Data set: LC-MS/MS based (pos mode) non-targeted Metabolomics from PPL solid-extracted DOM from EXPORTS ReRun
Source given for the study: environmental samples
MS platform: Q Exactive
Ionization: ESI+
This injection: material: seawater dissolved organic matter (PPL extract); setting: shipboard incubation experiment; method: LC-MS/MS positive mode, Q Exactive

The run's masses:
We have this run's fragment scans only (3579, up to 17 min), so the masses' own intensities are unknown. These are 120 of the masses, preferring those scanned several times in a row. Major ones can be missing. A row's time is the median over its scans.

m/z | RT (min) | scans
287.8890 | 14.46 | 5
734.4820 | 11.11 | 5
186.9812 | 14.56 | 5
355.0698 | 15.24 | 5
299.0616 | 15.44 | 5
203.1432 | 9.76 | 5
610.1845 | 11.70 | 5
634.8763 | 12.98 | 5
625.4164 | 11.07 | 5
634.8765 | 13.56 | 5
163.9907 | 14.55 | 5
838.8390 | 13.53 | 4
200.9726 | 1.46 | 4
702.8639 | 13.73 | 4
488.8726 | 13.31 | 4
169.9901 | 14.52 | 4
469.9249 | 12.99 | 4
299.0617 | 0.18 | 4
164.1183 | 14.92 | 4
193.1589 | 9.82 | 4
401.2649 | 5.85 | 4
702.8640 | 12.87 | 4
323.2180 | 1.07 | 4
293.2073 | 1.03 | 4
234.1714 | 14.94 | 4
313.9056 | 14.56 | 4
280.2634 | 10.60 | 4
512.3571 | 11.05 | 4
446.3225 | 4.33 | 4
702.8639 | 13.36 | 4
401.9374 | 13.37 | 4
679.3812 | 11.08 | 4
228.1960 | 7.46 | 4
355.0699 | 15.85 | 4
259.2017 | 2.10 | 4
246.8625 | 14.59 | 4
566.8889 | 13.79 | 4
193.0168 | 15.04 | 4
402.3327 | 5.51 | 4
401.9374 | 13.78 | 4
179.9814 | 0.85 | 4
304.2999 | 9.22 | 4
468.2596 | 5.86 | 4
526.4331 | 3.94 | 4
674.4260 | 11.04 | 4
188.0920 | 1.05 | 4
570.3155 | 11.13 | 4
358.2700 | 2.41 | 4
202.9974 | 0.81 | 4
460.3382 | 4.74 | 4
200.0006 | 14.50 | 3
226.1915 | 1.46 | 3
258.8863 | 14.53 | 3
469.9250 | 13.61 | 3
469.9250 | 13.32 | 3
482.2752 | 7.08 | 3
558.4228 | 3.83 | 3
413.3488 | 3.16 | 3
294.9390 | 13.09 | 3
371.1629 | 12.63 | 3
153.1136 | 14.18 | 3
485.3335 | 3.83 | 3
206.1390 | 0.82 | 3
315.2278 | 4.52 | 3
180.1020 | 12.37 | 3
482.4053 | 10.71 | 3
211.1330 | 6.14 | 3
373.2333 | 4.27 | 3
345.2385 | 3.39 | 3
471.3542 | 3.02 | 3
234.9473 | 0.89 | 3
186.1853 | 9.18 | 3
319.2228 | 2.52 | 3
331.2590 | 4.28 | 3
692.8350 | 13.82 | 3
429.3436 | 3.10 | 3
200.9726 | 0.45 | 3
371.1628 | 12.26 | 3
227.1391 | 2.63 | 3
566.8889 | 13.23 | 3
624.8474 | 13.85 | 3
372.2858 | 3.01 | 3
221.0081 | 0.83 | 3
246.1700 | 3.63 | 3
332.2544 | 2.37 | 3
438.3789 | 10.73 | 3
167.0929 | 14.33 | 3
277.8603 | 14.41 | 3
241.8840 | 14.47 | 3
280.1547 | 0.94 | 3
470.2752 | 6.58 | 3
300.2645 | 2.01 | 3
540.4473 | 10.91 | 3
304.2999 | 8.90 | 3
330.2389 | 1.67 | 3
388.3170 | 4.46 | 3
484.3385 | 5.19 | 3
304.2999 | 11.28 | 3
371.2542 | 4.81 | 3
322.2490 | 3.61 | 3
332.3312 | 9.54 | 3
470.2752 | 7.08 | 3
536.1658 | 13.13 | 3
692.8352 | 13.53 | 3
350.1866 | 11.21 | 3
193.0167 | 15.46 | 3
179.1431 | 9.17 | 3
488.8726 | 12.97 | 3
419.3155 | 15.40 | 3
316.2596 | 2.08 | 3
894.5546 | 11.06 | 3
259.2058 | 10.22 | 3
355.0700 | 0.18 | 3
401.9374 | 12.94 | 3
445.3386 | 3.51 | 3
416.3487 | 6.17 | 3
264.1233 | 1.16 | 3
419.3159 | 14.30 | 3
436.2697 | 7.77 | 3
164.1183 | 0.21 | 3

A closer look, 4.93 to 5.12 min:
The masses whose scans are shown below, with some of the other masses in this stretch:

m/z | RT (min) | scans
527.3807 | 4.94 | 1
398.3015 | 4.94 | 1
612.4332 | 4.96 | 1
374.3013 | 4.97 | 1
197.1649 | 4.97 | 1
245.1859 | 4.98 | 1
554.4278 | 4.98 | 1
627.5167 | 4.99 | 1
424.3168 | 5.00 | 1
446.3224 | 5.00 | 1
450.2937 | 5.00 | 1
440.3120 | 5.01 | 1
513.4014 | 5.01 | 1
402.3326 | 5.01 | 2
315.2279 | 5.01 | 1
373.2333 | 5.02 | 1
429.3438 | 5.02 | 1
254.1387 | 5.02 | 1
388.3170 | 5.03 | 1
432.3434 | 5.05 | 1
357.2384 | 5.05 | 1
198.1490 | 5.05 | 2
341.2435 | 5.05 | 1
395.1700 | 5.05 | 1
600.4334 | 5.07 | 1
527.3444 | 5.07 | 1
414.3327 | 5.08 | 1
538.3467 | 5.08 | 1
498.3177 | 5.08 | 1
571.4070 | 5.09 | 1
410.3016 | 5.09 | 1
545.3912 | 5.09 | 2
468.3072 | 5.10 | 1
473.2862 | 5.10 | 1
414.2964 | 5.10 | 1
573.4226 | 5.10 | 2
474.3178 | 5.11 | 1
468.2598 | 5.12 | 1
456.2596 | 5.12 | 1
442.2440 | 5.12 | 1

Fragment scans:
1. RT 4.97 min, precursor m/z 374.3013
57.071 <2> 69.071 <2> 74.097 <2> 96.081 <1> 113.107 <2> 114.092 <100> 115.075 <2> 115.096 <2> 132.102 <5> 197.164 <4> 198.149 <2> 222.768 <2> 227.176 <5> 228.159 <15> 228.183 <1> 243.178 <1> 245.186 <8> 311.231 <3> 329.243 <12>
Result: Losses from the precursor: C2H7N to 329.243. Small ions: 132.102 C6H14NO2+, 114.092 C6H12NO+. Candidate ion formulas, none certain: C19H40N3O4+, score 0.23. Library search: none.

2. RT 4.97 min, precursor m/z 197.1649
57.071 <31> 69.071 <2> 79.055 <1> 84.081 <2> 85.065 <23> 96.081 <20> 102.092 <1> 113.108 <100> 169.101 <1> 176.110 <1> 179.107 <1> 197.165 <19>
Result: Ion C11H21N2O+, likely [M+H]+ of C11H20N2O; structure open. Estimated probability 0.96.
Peaks: 197.165: precursor; 113.108: C6H13N2+; 96.081: C6H10N+; 85.065: C5H9O+; 57.071: C4H9+

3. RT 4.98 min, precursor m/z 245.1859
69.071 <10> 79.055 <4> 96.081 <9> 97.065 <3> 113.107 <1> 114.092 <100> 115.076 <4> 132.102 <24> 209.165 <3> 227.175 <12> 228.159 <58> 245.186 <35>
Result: Tentatively N-(6-aminohexanoyl)-6-aminohexanoic acid, NCCCCCC(=O)NCCCCCC(=O)O or a related isomer (C12H24N2O3, [M+H]+). Estimated probability 0.53.
Possible structures for C12H24N2O3 [M+H]+ (probability): N-(6-aminohexanoyl)-6-aminohexanoic acid, NCCCCCC(=O)NCCCCCC(=O)O, p=43%; not listed, p=57%
Peaks: 245.186: precursor; 228.159: C12H22NO3+; 227.175: C12H23N2O2+; 132.102: C6H14NO2+; 114.092: C6H12NO+; 96.081: C6H10N+; 69.071: C5H9+

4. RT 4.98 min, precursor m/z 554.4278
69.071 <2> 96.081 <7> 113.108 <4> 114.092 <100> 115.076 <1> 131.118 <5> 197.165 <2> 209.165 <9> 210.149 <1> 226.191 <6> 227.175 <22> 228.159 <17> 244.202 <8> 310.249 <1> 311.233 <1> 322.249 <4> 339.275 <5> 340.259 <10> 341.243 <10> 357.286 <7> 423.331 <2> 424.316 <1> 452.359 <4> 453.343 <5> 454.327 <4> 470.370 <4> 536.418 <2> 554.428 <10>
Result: Ion C29H56N5O5+, likely [M+H]+ of C29H55N5O5; structure open. Estimated probability 0.98.
Peaks: 554.428: precursor; 454.327: C24H44N3O5+; 453.343: C24H45N4O4+; 357.286: C18H37N4O3+; 340.259: C18H34N3O3+; 339.275: C18H35N4O2+; 322.249: C18H32N3O2+; 244.202: C12H26N3O2+; 228.159: C12H22NO3+; 227.175: C12H23N2O2+; 226.191: C12H24N3O+; 209.165: C12H21N2O+; 131.118: C6H15N2O+; 114.092: C6H12NO+; 113.108: C6H13N2+; 96.081: C6H10N+

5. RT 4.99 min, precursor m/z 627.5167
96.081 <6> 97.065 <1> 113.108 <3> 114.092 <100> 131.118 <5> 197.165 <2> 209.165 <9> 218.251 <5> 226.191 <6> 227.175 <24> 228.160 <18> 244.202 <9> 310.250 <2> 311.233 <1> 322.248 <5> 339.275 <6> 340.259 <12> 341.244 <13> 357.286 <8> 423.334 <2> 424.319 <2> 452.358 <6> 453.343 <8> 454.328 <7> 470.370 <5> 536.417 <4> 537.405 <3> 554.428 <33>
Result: Small ions: 114.092 C6H12NO+, 96.081 C6H10N+. No confident formula. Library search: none.

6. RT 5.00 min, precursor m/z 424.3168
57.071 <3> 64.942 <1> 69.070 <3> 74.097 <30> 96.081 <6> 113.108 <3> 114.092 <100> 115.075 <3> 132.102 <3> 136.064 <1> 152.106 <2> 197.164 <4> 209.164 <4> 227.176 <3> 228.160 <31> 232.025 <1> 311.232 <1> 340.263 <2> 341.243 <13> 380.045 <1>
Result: Candidate ion formulas, none certain: C23H42N3O4+, score 0.78. If right, neutral C23H41N3O4, [M+H]+. Under C23H42N3O4+: assigned ions: 228.160 C12H22NO3+, 197.164 C11H21N2O+, 114.092 C6H12NO+, 96.081 C6H10N+, 74.097 C4H12N+. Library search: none.

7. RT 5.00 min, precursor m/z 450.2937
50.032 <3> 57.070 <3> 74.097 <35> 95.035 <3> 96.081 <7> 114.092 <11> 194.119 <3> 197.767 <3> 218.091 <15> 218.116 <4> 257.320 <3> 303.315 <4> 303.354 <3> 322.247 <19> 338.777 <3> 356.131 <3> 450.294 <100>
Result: Ion C22H41N3NaO5+, likely [M+Na]+ of C22H41N3O5; structure open. Another ion of the same compound would help confirm this. Estimated probability 0.91.
Peaks: 450.294: precursor; 322.247: C16H33N3NaO2+; 218.116: C11H17NNaO2+; 218.091: C9H13N3NaO2+; 194.119: C11H16NO2+; 114.092: C6H12NO+; 96.081: C6H10N+; 95.035: C2H7O4+; 74.097: C4H12N+; 57.070: C4H9+

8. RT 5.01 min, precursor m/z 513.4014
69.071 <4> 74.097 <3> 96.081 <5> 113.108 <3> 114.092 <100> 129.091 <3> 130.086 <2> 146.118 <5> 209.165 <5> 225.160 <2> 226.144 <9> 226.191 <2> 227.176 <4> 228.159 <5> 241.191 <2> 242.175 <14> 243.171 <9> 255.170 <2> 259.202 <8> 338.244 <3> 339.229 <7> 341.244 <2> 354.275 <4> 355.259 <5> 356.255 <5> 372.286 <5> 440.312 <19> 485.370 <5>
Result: Small ions: 146.118 C7H16NO2+, 114.092 C6H12NO+. Candidate ion formulas, none certain: C27H53N4O5+, score 0.40. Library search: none.

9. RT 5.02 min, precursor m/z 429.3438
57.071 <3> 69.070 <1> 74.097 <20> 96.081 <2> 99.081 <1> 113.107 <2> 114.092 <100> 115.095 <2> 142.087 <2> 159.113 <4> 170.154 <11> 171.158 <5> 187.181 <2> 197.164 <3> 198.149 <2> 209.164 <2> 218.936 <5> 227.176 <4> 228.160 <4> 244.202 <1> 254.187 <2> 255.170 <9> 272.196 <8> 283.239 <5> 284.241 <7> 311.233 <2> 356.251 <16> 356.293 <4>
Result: Ion formula probably C22H45N4O4+. Another ion of the same compound would help confirm this. Estimated probability 0.61.
Peaks: 283.239: C16H31N2O2+; 255.170: C13H23N2O3+; 228.160: C12H22NO3+; 170.154: C10H20NO+; 159.113: C7H15N2O2+; 114.092: C6H12NO+; 74.097: C4H12N+

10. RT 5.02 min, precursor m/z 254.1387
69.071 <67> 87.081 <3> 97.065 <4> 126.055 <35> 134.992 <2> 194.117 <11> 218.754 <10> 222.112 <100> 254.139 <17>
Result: Ion formula probably C13H20NO4+. Estimated probability 0.88.
Possible structures for C13H19NO4 [M+H]+ (probability): methyl 6-(3,4-dimethyl-2,5-dioxopyrrol-1-yl)hexanoate, COC(=O)CCCCCN1C(=O)C(C)=C(C)C1=O, p=15%; not listed, p=85%
Peaks: 254.139: precursor; 222.112: C12H16NO3+; 126.055: C6H8NO2+; 69.071: C5H9+

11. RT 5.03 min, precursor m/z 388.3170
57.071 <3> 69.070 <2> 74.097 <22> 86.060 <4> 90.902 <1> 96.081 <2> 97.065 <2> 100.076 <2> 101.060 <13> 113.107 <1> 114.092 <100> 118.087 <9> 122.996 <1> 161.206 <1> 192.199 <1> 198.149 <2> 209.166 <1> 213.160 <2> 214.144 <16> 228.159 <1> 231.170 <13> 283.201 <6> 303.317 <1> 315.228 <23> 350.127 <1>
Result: Small ions: 118.087 C5H12NO2+, 114.092 C6H12NO+, 101.060 C5H9O2+, 74.097 C4H12N+. Candidate ion formulas, none certain: C20H42N3O4+, score 0.10. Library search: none.

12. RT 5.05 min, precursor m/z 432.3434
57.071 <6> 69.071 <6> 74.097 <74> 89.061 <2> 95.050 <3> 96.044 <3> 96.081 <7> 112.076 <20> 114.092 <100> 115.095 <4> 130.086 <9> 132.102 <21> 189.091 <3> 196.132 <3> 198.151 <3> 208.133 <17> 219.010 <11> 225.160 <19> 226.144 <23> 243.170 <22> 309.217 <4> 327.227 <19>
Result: Candidate ion formulas, none certain: C22H46N3O5+, score 0.69. Under C22H46N3O5+: assigned product ions: 243.170 C12H23N2O3+, 226.144 C12H20NO3+, 225.160 C12H21N2O2+, 208.133 C12H18NO2+, 132.102 C6H14NO2+, 130.086 C6H12NO2+, 114.092 C6H12NO+, 112.076 C6H10NO+, 96.081 C6H10N+, 74.097 C4H12N+, 69.071 C5H9+, 57.071 C4H9+. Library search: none.

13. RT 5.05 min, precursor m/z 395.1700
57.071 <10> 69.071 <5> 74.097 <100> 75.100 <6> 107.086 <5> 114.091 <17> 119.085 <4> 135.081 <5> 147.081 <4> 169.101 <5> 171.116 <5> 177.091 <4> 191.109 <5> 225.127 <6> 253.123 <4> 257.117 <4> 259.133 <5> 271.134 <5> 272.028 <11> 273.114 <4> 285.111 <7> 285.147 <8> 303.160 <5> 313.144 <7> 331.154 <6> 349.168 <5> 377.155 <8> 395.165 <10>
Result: Composition C20H27O8+; not identified further. A better scan would help confirm this. Much of the strong signal is not assigned to this ion.

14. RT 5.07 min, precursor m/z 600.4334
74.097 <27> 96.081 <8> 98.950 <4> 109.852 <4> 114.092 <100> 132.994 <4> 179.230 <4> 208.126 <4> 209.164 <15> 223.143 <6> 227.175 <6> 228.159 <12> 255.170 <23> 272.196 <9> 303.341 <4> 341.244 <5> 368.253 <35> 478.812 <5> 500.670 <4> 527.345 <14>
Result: Small ions: 114.092 C6H12NO+, 96.081 C6H10N+. No confident formula. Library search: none.

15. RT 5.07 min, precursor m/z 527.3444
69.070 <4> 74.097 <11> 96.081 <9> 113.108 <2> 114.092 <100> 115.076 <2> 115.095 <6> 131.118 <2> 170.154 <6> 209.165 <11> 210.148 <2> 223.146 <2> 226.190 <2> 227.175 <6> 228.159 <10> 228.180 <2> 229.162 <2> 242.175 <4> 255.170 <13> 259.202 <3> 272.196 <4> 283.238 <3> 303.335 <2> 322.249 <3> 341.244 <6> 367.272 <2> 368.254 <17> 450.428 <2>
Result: Ion formula probably C26H47N4O7+. Another ion of the same compound would help confirm this. Estimated probability 0.69.
Peaks: 341.244: C18H33N2O4+; 255.170: C13H23N2O3+; 227.175: C12H23N2O2+; 209.165: C12H21N2O+; 170.154: C10H20NO+; 114.092: C6H12NO+; 96.081: C6H10N+; 74.097: C4H12N+; 69.070: C5H9+

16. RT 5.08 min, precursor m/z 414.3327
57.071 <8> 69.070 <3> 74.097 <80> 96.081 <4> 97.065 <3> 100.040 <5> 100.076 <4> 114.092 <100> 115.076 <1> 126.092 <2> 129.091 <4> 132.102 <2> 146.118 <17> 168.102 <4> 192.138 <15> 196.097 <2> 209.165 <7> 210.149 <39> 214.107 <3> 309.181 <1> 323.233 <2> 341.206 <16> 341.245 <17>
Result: Candidate ion formulas, none certain: C22H44N3O4+, score 0.59. If right, neutral C22H43N3O4, [M+H]+. Under C22H44N3O4+: fragment formulas: 341.245 C18H33N2O4+, 210.149 C12H20NO2+, 209.165 C12H21N2O+, 192.138 C12H18NO+, 168.102 C9H14NO2+, 146.118 C7H16NO2+, 114.092 C6H12NO+, 100.040 C4H6NO2+, 74.097 C4H12N+, 57.071 C4H9+. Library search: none.

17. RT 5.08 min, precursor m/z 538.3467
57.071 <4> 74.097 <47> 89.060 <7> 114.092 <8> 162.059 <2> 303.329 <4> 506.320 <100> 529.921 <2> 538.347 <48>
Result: Small ions: 114.092 C6H12NO+, 89.060 C4H9O2+, 74.097 C4H12N+. No confident formula. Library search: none.

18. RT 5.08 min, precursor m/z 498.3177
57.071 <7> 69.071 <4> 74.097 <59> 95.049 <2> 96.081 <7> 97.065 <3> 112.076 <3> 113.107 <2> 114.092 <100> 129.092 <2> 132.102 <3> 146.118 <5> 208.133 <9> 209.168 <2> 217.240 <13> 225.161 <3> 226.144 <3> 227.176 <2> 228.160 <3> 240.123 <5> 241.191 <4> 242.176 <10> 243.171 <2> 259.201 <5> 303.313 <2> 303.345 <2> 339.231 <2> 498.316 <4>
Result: Ion formula probably C25H44N3O7+. Estimated probability 0.55.
Peaks: 498.316: precursor; 242.176: C13H24NO3+; 240.123: C12H18NO4+; 208.133: C12H18NO2+; 146.118: C7H16NO2+; 114.092: C6H12NO+; 96.081: C6H10N+; 74.097: C4H12N+; 57.071: C4H9+

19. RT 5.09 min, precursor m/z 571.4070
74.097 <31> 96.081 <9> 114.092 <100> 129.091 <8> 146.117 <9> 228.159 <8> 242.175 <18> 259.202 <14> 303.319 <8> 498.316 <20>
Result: Ion C29H55N4O7+, likely [M+H]+ of C29H54N4O7; structure open. A better scan would help confirm this. Estimated probability 0.81.
Possible structures for C29H54N4O7 [M+H]+ (probability): CC(C)(C)OC(=O)NCCCCCC(=O)NCCCCCC(=O)NCCCCCC(=O)NCCCCCC(=O)O, p=35%; not listed, p=65%
Peaks: 259.202: C13H27N2O3+; 242.175: C13H24NO3+; 146.117: C7H16NO2+; 129.091: C7H13O2+; 114.092: C6H12NO+; 96.081: C6H10N+; 74.097: C4H12N+

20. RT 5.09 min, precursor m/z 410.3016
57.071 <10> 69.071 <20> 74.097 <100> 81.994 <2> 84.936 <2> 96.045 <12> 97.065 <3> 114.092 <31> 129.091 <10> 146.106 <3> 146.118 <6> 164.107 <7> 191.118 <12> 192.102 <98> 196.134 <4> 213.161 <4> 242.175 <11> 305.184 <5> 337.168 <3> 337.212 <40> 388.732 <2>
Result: Ion formula probably C22H40N3O4+. Estimated probability 0.59.
Peaks: 242.175: C13H24NO3+; 192.102: C11H14NO2+; 191.118: C11H15N2O+; 164.107: C10H14NO+; 146.118: C7H16NO2+; 129.091: C7H13O2+; 114.092: C6H12NO+; 96.045: C5H6NO+; 74.097: C4H12N+; 69.071: C5H9+; 57.071: C4H9+

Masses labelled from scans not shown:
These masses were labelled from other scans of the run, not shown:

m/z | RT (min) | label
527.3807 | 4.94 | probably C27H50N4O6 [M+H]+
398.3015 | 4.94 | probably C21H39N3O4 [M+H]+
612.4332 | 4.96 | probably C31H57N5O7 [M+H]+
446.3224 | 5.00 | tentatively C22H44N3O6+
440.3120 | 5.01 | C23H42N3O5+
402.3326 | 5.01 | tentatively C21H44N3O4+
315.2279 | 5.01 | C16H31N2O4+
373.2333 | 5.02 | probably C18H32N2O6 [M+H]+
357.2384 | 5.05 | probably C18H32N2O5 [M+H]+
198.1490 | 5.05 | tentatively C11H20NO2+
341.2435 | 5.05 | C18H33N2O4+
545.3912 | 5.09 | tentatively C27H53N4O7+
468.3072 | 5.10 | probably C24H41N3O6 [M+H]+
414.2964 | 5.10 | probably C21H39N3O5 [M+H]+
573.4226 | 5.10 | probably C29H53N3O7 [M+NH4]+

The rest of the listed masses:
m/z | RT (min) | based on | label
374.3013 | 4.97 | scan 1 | not assigned
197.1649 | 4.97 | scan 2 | probably C11H20N2O [M+H]+
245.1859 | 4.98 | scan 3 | tentatively N-(6-aminohexanoyl)-6-aminohexanoic acid or an isomer, C12H24N2O3 [M+H]+, usually a lab contaminant
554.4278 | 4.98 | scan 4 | probably C29H55N5O5 [M+H]+
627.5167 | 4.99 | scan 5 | not assigned
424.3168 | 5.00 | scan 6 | not assigned
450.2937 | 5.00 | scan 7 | probably C22H41N3O5 [M+Na]+
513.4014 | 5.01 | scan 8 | not assigned
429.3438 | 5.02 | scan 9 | tentatively C22H45N4O4+
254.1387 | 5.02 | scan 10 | tentatively C13H20NO4+
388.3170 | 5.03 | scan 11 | not assigned
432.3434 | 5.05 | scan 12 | not assigned
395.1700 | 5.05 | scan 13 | probably C20H27O8+ (the spectrum may be mixed)
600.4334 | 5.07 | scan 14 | not assigned
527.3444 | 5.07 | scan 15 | tentatively C26H47N4O7+
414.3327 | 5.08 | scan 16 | not assigned
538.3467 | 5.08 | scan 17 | not assigned
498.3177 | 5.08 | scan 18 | tentatively C25H44N3O7+
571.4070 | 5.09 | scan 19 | probably C29H54N4O7 [M+H]+
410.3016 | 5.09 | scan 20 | tentatively C22H40N3O4+
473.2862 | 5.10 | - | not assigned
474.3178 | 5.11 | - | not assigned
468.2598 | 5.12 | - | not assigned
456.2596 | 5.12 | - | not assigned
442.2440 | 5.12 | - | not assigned